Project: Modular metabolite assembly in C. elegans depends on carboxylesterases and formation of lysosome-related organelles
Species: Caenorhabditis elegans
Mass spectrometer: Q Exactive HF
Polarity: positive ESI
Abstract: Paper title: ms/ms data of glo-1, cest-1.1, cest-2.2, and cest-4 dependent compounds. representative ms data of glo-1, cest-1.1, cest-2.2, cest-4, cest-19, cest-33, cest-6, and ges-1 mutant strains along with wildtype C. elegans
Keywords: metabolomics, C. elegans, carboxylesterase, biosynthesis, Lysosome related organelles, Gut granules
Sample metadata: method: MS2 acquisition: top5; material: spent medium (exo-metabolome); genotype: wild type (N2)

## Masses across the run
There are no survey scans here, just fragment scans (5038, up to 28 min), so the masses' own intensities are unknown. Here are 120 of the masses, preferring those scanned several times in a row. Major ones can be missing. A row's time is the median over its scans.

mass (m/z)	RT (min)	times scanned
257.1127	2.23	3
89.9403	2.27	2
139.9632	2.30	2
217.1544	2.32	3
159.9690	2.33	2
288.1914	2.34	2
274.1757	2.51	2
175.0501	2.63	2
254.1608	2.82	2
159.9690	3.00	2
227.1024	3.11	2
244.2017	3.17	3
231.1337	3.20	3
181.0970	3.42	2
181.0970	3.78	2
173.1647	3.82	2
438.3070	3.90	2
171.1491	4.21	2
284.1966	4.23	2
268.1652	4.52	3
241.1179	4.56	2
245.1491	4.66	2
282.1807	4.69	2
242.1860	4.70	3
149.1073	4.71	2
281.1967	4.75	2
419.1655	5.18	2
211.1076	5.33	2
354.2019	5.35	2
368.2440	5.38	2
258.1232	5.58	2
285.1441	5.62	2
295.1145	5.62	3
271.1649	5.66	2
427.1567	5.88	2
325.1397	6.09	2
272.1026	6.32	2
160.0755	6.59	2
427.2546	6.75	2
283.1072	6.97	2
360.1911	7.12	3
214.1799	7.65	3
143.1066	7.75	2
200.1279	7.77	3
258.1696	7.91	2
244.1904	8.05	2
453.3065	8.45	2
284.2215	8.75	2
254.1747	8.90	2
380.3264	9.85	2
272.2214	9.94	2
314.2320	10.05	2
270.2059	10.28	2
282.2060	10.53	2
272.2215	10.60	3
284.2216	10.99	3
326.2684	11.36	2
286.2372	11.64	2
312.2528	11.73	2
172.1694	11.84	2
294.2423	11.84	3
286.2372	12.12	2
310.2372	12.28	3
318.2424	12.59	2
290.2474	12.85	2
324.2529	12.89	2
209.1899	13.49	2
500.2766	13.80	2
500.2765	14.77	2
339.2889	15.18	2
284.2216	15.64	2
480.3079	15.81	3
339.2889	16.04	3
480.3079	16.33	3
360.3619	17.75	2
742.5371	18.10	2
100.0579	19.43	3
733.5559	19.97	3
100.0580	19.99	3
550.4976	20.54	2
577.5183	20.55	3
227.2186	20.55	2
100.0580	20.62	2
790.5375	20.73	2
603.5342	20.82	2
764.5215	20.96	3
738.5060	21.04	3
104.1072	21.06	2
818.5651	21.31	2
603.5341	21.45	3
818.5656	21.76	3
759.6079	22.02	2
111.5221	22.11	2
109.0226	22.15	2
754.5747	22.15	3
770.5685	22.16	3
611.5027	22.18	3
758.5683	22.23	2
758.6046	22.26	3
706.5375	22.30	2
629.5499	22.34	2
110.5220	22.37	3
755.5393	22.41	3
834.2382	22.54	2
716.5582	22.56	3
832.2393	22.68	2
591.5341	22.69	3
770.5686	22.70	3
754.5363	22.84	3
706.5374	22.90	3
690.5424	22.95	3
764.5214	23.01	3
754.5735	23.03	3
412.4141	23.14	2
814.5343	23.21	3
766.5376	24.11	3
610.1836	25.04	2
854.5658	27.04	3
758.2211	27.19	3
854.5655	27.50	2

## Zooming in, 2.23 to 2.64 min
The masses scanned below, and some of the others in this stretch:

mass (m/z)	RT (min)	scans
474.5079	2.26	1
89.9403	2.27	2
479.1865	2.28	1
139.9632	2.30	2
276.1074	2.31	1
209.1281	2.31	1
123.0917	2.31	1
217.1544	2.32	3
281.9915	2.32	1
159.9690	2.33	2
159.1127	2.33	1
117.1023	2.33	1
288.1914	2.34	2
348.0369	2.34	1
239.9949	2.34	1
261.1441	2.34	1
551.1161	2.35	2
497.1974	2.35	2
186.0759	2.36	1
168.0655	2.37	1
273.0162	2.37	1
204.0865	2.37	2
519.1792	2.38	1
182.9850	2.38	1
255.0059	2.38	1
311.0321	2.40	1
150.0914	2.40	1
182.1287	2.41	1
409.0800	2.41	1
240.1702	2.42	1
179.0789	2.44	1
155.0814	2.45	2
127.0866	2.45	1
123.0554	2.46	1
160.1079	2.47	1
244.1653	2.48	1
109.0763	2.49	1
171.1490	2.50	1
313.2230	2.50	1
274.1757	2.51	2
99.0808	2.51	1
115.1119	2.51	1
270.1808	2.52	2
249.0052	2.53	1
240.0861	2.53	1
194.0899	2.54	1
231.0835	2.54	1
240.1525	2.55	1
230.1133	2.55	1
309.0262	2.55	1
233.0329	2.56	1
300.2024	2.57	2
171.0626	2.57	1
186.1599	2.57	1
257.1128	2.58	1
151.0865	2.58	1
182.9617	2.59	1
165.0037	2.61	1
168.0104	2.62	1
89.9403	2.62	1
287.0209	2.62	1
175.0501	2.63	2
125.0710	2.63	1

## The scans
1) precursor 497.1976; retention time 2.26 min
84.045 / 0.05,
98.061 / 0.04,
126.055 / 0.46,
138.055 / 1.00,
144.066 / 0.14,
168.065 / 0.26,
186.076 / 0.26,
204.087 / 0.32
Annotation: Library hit: (NAG)(NAM)-None; C19H32N2O13; [M+H]+; CC(=O)NC1C(OC2C(CO)OC(O)C(NC(C)=O)C2OC(C)C(=O)O)OC(CO)C(O)C1O. Class: Organic oxygen compounds / Organooxygen compounds.
Peaks:
m/z 84.045 C4H6NO+
m/z 98.061 C5H8NO+
m/z 126.055 C6H8NO2+
m/z 138.055 C7H8NO2+
m/z 144.066 C6H10NO3+
m/z 168.065 C8H10NO3+
m/z 186.076 C8H12NO4+
m/z 204.087 C8H14NO5+ HexNAc oxonium

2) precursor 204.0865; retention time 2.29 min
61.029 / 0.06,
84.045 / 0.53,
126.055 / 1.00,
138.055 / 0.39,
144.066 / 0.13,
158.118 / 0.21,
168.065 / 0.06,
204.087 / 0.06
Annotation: Ion formula C8H14NO5+; adduct and structure open. Likely class: Organooxygen compounds.
Peaks:
m/z 61.029 C2H5O2+ (C6H9NO3 lost)
m/z 84.045 C4H6NO+ (C4H8O4 lost)
m/z 126.055 C6H8NO2+ (C2H6O3 lost)
m/z 138.055 C7H8NO2+
m/z 144.066 C6H10NO3+ (C2H4O2 lost)
m/z 168.065 C8H10NO3+ (2 H2O lost)
m/z 204.087 C8H14NO5+ (precursor)

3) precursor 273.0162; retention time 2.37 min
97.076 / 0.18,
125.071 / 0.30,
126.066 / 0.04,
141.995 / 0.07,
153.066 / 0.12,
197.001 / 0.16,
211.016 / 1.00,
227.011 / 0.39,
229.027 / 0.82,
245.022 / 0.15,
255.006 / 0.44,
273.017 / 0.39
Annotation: Neutral losses: H2O to 255.006, CO to 245.022, CO2 to 229.027, CH2O2 to 227.011. By mass alone: 153.066 C7H9N2O2+. Ranked ion formulas (unconfirmed): C11H10ClO6+, score 0.13. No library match.

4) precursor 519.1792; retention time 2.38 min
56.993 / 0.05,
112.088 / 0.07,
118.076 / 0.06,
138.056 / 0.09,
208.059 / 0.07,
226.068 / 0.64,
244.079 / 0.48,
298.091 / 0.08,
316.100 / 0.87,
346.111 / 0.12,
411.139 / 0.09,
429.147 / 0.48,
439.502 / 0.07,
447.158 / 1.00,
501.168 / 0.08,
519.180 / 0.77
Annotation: Elutes with scan 1, and together they fit one molecule, C19H32N2O13, as [M+H]+ there and [M+Na]+ here. So this ion is probably C19H32N2NaO13+.
Peaks:
m/z 138.056 C7H8NO2+
m/z 208.059 C8H11NNaO4+
m/z 226.068 C8H13NNaO5+
m/z 298.091 C11H17NNaO7+
m/z 316.100 C11H19NNaO8+
m/z 346.111 C12H21NNaO9+ (C7H11NO4 lost)
m/z 411.139 C16H24N2NaO9+ (C3H8O4 lost)
m/z 519.180 C19H32N2NaO13+ (precursor)

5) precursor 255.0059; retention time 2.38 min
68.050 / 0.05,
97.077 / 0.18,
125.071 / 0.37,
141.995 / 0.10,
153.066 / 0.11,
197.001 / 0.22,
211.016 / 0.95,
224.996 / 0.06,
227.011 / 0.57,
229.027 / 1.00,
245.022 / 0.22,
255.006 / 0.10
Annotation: Reads as iron adduct ion (FeC8H11N2O4+).

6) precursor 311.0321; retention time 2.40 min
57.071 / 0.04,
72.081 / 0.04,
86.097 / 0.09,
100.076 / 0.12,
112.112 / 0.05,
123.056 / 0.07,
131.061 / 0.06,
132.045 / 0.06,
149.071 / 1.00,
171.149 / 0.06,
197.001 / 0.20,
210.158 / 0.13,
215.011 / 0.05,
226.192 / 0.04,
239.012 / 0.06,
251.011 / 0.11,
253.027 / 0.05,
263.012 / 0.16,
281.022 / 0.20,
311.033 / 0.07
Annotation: Neutral losses: CH2O to 281.022, C2H4O2 to 251.011. By mass alone: 149.071 C8H9N2O+, 131.061 C8H7N2+, 123.056 C6H7N2O+, 100.076 C5H10NO+, 86.097 C5H12N+. Formula: undetermined. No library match.

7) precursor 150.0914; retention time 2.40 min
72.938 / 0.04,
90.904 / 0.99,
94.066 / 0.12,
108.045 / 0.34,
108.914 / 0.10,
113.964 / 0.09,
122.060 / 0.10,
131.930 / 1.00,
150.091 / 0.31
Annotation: Best ion formula, uncertain: C9H12NO+. The call may need more than this one scan. Much of the strong signal is not assigned to this ion.

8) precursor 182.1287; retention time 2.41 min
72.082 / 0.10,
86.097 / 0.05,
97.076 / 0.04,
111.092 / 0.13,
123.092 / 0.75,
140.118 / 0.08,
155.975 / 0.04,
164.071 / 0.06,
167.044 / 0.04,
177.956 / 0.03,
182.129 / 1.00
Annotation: C9H16N3O+; most likely C9H15N3O as [M+H]+. No structure assigned.
Peaks:
m/z 72.082 C4H10N+ (C5H6N2O lost)
m/z 86.097 C5H12N+ (C4H4N2O lost)
m/z 97.076 C5H9N2+ (C4H7NO lost)
m/z 111.092 C6H11N2+ (C3H5NO lost)
m/z 123.092 C7H11N2+ (C2H5NO lost)
m/z 140.118 C7H14N3+ (C2H2O lost)
m/z 182.129 C9H16N3O+ (precursor)

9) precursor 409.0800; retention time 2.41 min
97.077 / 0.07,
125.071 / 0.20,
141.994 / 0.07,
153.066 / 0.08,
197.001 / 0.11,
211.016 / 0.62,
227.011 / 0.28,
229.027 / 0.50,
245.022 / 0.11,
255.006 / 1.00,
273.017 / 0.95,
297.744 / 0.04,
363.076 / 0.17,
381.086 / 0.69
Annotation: Neutral losses: CO to 381.086, CH2O2 to 363.076. By mass alone: 153.066 C7H9N2O2+, 125.071 C6H9N2O+, 97.077 C5H9N2+. Ranked ion formulas (unconfirmed): C18H18ClN2O7+, score 0.23. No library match.

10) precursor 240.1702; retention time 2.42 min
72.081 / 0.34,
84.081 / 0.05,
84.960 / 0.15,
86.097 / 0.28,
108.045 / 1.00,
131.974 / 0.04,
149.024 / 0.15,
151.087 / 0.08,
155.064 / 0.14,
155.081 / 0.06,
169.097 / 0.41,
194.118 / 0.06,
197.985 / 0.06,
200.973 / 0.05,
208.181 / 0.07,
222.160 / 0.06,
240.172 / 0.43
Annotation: Best ion formula, uncertain: C12H22N3O2+.
Peaks:
m/z 72.081 C4H10N+ (C8H12N2O2 lost)
m/z 84.081 C5H10N+ (C7H12N2O2 lost)
m/z 86.097 C5H12N+ (C7H10N2O2 lost)
m/z 108.045 C6H6NO+ (C6H16N2O lost)
m/z 151.087 C8H11N2O+ (C4H11NO lost)
m/z 155.081 C7H11N2O2+ (C5H11N lost)
m/z 169.097 C8H13N2O2+ (C4H9N lost)
m/z 194.118 C11H16NO2+ (CH6N2 lost)
m/z 222.160 C12H20N3O+ (H2O lost)
m/z 240.172 C12H22N3O2+ (precursor)

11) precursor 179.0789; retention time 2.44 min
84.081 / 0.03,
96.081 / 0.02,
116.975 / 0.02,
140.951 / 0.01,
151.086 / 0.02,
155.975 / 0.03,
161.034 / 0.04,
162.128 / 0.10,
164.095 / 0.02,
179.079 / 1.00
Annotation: Ion formula C7H12N2NaO2+; adduct and structure open. This ion alone may not settle the call.

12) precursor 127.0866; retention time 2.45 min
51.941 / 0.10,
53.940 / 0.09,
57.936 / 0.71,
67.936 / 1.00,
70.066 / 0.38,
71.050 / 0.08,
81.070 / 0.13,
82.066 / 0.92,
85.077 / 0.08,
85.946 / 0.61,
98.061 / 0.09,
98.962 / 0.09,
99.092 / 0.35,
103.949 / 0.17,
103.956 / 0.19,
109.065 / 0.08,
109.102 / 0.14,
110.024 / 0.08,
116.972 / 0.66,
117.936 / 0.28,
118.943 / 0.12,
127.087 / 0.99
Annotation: C6H11N2O+; most likely C6H10N2O as [M+H]+. No structure assigned.

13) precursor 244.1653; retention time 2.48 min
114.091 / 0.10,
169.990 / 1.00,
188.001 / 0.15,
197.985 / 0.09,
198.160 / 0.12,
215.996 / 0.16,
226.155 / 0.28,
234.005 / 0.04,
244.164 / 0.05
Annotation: Ion formula C11H22N3O3+; adduct and structure open. A better scan would help confirm this. Much of the strong signal is not assigned to this ion.

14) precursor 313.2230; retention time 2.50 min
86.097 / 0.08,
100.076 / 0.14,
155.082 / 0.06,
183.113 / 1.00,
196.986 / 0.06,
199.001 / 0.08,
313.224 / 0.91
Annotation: Ranked ion formulas (unconfirmed): C15H29N4O3+, score 0.59. Top candidate: [M+H]+ of C15H28N4O3. If C15H29N4O3+: assigned product ions: 183.113 C9H15N2O2+, 155.082 C7H11N2O2+, 100.076 C5H10NO+, 86.097 C5H12N+. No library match.

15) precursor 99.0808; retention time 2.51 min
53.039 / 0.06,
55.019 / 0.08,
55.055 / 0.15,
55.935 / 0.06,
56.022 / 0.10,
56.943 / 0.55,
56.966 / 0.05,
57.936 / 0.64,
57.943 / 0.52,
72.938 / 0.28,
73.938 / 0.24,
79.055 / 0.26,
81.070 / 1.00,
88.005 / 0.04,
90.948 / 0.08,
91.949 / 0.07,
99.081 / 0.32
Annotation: Best ion formula, uncertain: C6H11O+.

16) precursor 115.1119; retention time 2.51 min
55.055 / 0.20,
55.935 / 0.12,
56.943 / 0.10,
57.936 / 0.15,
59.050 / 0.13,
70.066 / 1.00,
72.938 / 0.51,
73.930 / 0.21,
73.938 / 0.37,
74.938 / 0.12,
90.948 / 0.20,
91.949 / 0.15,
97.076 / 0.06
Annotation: Likely inorganic or metal-containing ion.

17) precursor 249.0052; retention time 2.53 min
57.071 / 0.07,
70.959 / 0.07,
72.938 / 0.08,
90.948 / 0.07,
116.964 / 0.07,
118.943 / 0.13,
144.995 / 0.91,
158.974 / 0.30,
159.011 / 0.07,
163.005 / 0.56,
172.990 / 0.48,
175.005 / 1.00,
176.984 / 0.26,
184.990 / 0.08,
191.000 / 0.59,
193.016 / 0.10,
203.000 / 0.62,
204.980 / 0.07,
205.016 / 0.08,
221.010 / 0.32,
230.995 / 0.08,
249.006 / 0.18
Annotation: Reads as iron adduct ion (FeC7H13O6+).

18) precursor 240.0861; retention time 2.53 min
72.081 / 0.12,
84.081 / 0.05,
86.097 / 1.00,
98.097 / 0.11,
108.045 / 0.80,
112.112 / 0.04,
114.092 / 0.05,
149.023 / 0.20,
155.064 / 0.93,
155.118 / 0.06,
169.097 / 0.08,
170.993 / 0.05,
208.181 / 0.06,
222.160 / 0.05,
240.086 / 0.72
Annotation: Best ion formula, uncertain: C11H14NO5+. This ion alone may not settle the call.

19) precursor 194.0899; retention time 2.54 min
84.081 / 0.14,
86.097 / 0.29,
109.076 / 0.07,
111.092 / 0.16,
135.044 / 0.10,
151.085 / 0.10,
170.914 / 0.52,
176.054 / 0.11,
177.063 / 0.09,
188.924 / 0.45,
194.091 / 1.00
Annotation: Best ion formula, uncertain: C7H13N3NaO2+. A better scan would help confirm this.

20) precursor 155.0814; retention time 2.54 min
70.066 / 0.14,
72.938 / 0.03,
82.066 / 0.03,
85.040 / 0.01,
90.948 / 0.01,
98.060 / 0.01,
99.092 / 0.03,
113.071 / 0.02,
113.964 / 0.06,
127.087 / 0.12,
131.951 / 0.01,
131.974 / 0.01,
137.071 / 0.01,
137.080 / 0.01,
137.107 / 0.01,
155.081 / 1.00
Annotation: Likely Cyclo-prolylglycine, O=C1NCC(=O)N2CCCC12 or a close isomer (C7H10N2O2, [M+H]+).
Peaks:
m/z 70.066 C4H8N+ (C3H3NO2 lost)
m/z 82.066 C5H8N+ (C2H3NO2 lost)
m/z 85.040 C3H5N2O+ (C4H6O lost)
m/z 98.060 C5H8NO+ (C2H3NO lost)
m/z 99.092 C5H11N2+ (C2O2 lost)
m/z 113.071 C5H9N2O+ (C2H2O lost)
m/z 127.087 C6H11N2O+ (CO lost)
m/z 137.071 C7H9N2O+ (H2O lost)
m/z 155.081 C7H11N2O2+ (precursor)

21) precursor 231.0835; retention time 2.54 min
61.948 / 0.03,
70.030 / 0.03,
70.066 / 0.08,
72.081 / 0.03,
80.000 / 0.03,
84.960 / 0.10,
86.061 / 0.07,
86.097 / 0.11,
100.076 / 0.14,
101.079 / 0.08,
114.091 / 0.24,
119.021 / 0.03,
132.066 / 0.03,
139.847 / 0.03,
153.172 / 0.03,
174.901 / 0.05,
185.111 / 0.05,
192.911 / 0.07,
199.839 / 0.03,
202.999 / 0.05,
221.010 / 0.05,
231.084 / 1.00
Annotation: Formula: undetermined. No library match.

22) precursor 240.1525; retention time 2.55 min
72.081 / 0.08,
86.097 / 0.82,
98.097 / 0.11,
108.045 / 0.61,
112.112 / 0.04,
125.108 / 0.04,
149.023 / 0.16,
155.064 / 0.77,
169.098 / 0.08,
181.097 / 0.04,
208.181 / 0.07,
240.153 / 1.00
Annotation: Best ion formula, uncertain: C12H22N3S+.
Peaks:
m/z 72.081 C4H10N+ (C8H12N2S lost)
m/z 86.097 C5H12N+ (C7H10N2S lost)
m/z 98.097 C6H12N+ (C6H10N2S lost)
m/z 112.112 C7H14N+ (C5H8N2S lost)
m/z 125.108 C7H13N2+ (C5H9NS lost)
m/z 155.064 C7H11N2S+ (C5H11N lost)
m/z 208.181 C12H22N3+ (S lost)
m/z 240.153 C12H22N3S+ (precursor)
Chance of each structure for C12H21N3S [M+H]+:
5-(4,5,6-trimethylpyrimidin-2-yl)sulfanylpentan-1-amine, Cc1nc(SCCCCCN)nc(C)c1C, p=12%
not listed, p=88%

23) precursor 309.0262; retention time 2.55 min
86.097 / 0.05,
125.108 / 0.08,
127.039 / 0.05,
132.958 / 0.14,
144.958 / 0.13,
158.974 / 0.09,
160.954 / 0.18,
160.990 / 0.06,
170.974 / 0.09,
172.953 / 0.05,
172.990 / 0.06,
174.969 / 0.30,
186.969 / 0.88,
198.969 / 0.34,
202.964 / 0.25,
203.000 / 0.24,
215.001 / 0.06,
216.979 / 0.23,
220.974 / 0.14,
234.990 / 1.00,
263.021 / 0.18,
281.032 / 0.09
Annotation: Likely inorganic or metal-containing ion.

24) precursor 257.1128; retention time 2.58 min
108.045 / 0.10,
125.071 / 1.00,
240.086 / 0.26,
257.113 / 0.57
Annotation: [M+H]+ of C11H16N2O5; best candidate, uncertain: 1-(beta-Ribofuranosyl)-1,4-dihydronicotinamide, NC(=O)C1=CN(C2OC(CO)C(O)C2O)C=CC1.
Peaks:
m/z 108.045 C6H6NO+ (C5H11NO4 lost)
m/z 125.071 C6H9N2O+ (C5H8O4 lost)
m/z 240.086 C11H14NO5+ (NH3 lost)
m/z 257.113 C11H17N2O5+ (precursor)
Chance of each structure for C11H16N2O5 [M+H]+:
1-(beta-Ribofuranosyl)-1,4-dihydronicotinamide, NC(=O)C1=CN(C2OC(CO)C(O)C2O)C=CC1, p=57%
NC(=O)C1=CN(C2(O)COC(CO)C2O)C=CC1, p=3%
not listed, p=40%

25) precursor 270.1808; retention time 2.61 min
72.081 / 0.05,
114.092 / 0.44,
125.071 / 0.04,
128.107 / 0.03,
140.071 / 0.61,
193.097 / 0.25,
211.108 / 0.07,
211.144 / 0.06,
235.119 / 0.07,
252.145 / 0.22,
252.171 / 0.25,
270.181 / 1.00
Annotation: Formula only (level 4): C13H23N3O3, [M+H]+.
Peaks:
m/z 72.081 C4H10N+ (C9H14N2O3 lost)
m/z 114.092 C6H12NO+ (C7H12N2O2 lost)
m/z 125.071 C6H9N2O+ (C7H15NO2 lost)
m/z 128.107 C7H14NO+ (C6H10N2O2 lost)
m/z 140.071 C7H10NO2+ (C6H14N2O lost)
m/z 193.097 C10H13N2O2+
m/z 211.108 C10H15N2O3+ (C3H9N lost)
m/z 211.144 C11H19N2O2+ (C2H5NO lost)
m/z 252.171 C13H22N3O2+ (H2O lost)
m/z 270.181 C13H24N3O3+ (precursor)

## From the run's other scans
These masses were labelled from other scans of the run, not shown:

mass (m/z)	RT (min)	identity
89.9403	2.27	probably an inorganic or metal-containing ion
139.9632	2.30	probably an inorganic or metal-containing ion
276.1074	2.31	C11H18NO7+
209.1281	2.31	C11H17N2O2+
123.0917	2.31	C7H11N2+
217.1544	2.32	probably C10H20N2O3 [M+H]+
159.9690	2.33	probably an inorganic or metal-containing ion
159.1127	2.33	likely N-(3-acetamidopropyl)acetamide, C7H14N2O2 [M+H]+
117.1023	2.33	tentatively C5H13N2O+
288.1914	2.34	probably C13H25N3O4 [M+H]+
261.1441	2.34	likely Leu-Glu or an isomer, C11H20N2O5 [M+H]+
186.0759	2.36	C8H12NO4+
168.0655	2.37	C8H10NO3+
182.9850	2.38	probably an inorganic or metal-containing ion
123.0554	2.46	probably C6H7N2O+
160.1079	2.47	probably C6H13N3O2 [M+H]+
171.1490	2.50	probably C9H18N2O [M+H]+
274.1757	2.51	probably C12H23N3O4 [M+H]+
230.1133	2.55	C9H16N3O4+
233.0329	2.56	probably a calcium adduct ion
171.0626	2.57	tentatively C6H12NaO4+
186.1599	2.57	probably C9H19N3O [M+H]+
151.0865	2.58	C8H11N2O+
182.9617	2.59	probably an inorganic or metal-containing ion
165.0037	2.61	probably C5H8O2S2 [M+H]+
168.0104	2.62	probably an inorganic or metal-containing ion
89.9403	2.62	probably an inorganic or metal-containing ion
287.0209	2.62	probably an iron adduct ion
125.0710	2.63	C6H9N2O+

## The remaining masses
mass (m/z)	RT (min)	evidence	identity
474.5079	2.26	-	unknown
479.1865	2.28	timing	probably [M+H-H2O]+ of the molecule that gives 497.1974 (putatively (NAG)(NAM)-None)
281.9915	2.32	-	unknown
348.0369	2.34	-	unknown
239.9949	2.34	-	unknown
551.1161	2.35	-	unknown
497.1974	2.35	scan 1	putatively (NAG)(NAM)-None, C19H32N2O13 [M+H]+
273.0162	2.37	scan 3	unknown
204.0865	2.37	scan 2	C8H14NO5+
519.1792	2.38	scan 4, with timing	probably [M+Na]+ of the molecule that gives 497.1974 (putatively (NAG)(NAM)-None)
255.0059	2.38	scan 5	probably an iron adduct ion
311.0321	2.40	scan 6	unknown
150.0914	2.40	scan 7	tentatively C9H12NO+ (the spectrum may be mixed)
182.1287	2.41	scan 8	probably C9H15N3O [M+H]+
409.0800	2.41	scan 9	unknown
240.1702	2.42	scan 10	tentatively C12H22N3O2+
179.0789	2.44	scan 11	probably C7H12N2NaO2+
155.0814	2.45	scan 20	likely Cyclo-prolylglycine or an isomer, C7H10N2O2 [M+H]+
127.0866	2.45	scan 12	probably C6H10N2O [M+H]+
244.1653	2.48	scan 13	probably C11H22N3O3+ (the spectrum may be mixed)
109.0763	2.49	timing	probably [M+H-H2O]+ of the molecule that gives 127.0866 (C6H10N2O)
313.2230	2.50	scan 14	unknown
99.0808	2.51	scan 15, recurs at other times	tentatively C6H11O+ (perhaps background, or a peak's tail)
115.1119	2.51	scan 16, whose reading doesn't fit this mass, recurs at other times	unknown (perhaps background, or a peak's tail)
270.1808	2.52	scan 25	probably C13H23N3O3 [M+H]+
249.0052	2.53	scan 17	probably an iron adduct ion
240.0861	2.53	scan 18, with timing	probably [M+H-NH3]+ of the molecule that gives 257.1128 (C11H16N2O5)
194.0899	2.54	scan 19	tentatively C7H13N3NaO2+
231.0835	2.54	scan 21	unknown
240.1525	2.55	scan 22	tentatively C12H22N3S+
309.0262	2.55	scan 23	probably an inorganic or metal-containing ion
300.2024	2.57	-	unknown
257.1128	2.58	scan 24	tentatively 1-(beta-Ribofuranosyl)-1,4-dihydronicotinamide, C11H16N2O5 [M+H]+
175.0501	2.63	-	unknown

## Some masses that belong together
- At 2.35 min, 3 masses probably come from one molecule, putatively (NAG)(NAM)-None (C19H32N2O13): 497.1974 [M+H]+, 519.1792 [M+Na]+ and 479.1865 [M+H-H2O]+.
- At 2.45 min, 2 masses probably come from one molecule, C6H10N2O: 127.0866 [M+H]+ and 109.0763 [M+H-H2O]+.
- At 2.58 min, 2 masses probably come from one molecule, tentatively 1-(beta-Ribofuranosyl)-1,4-dihydronicotinamide (C11H16N2O5): 257.1128 [M+H]+ and 240.0861 [M+H-NH3]+.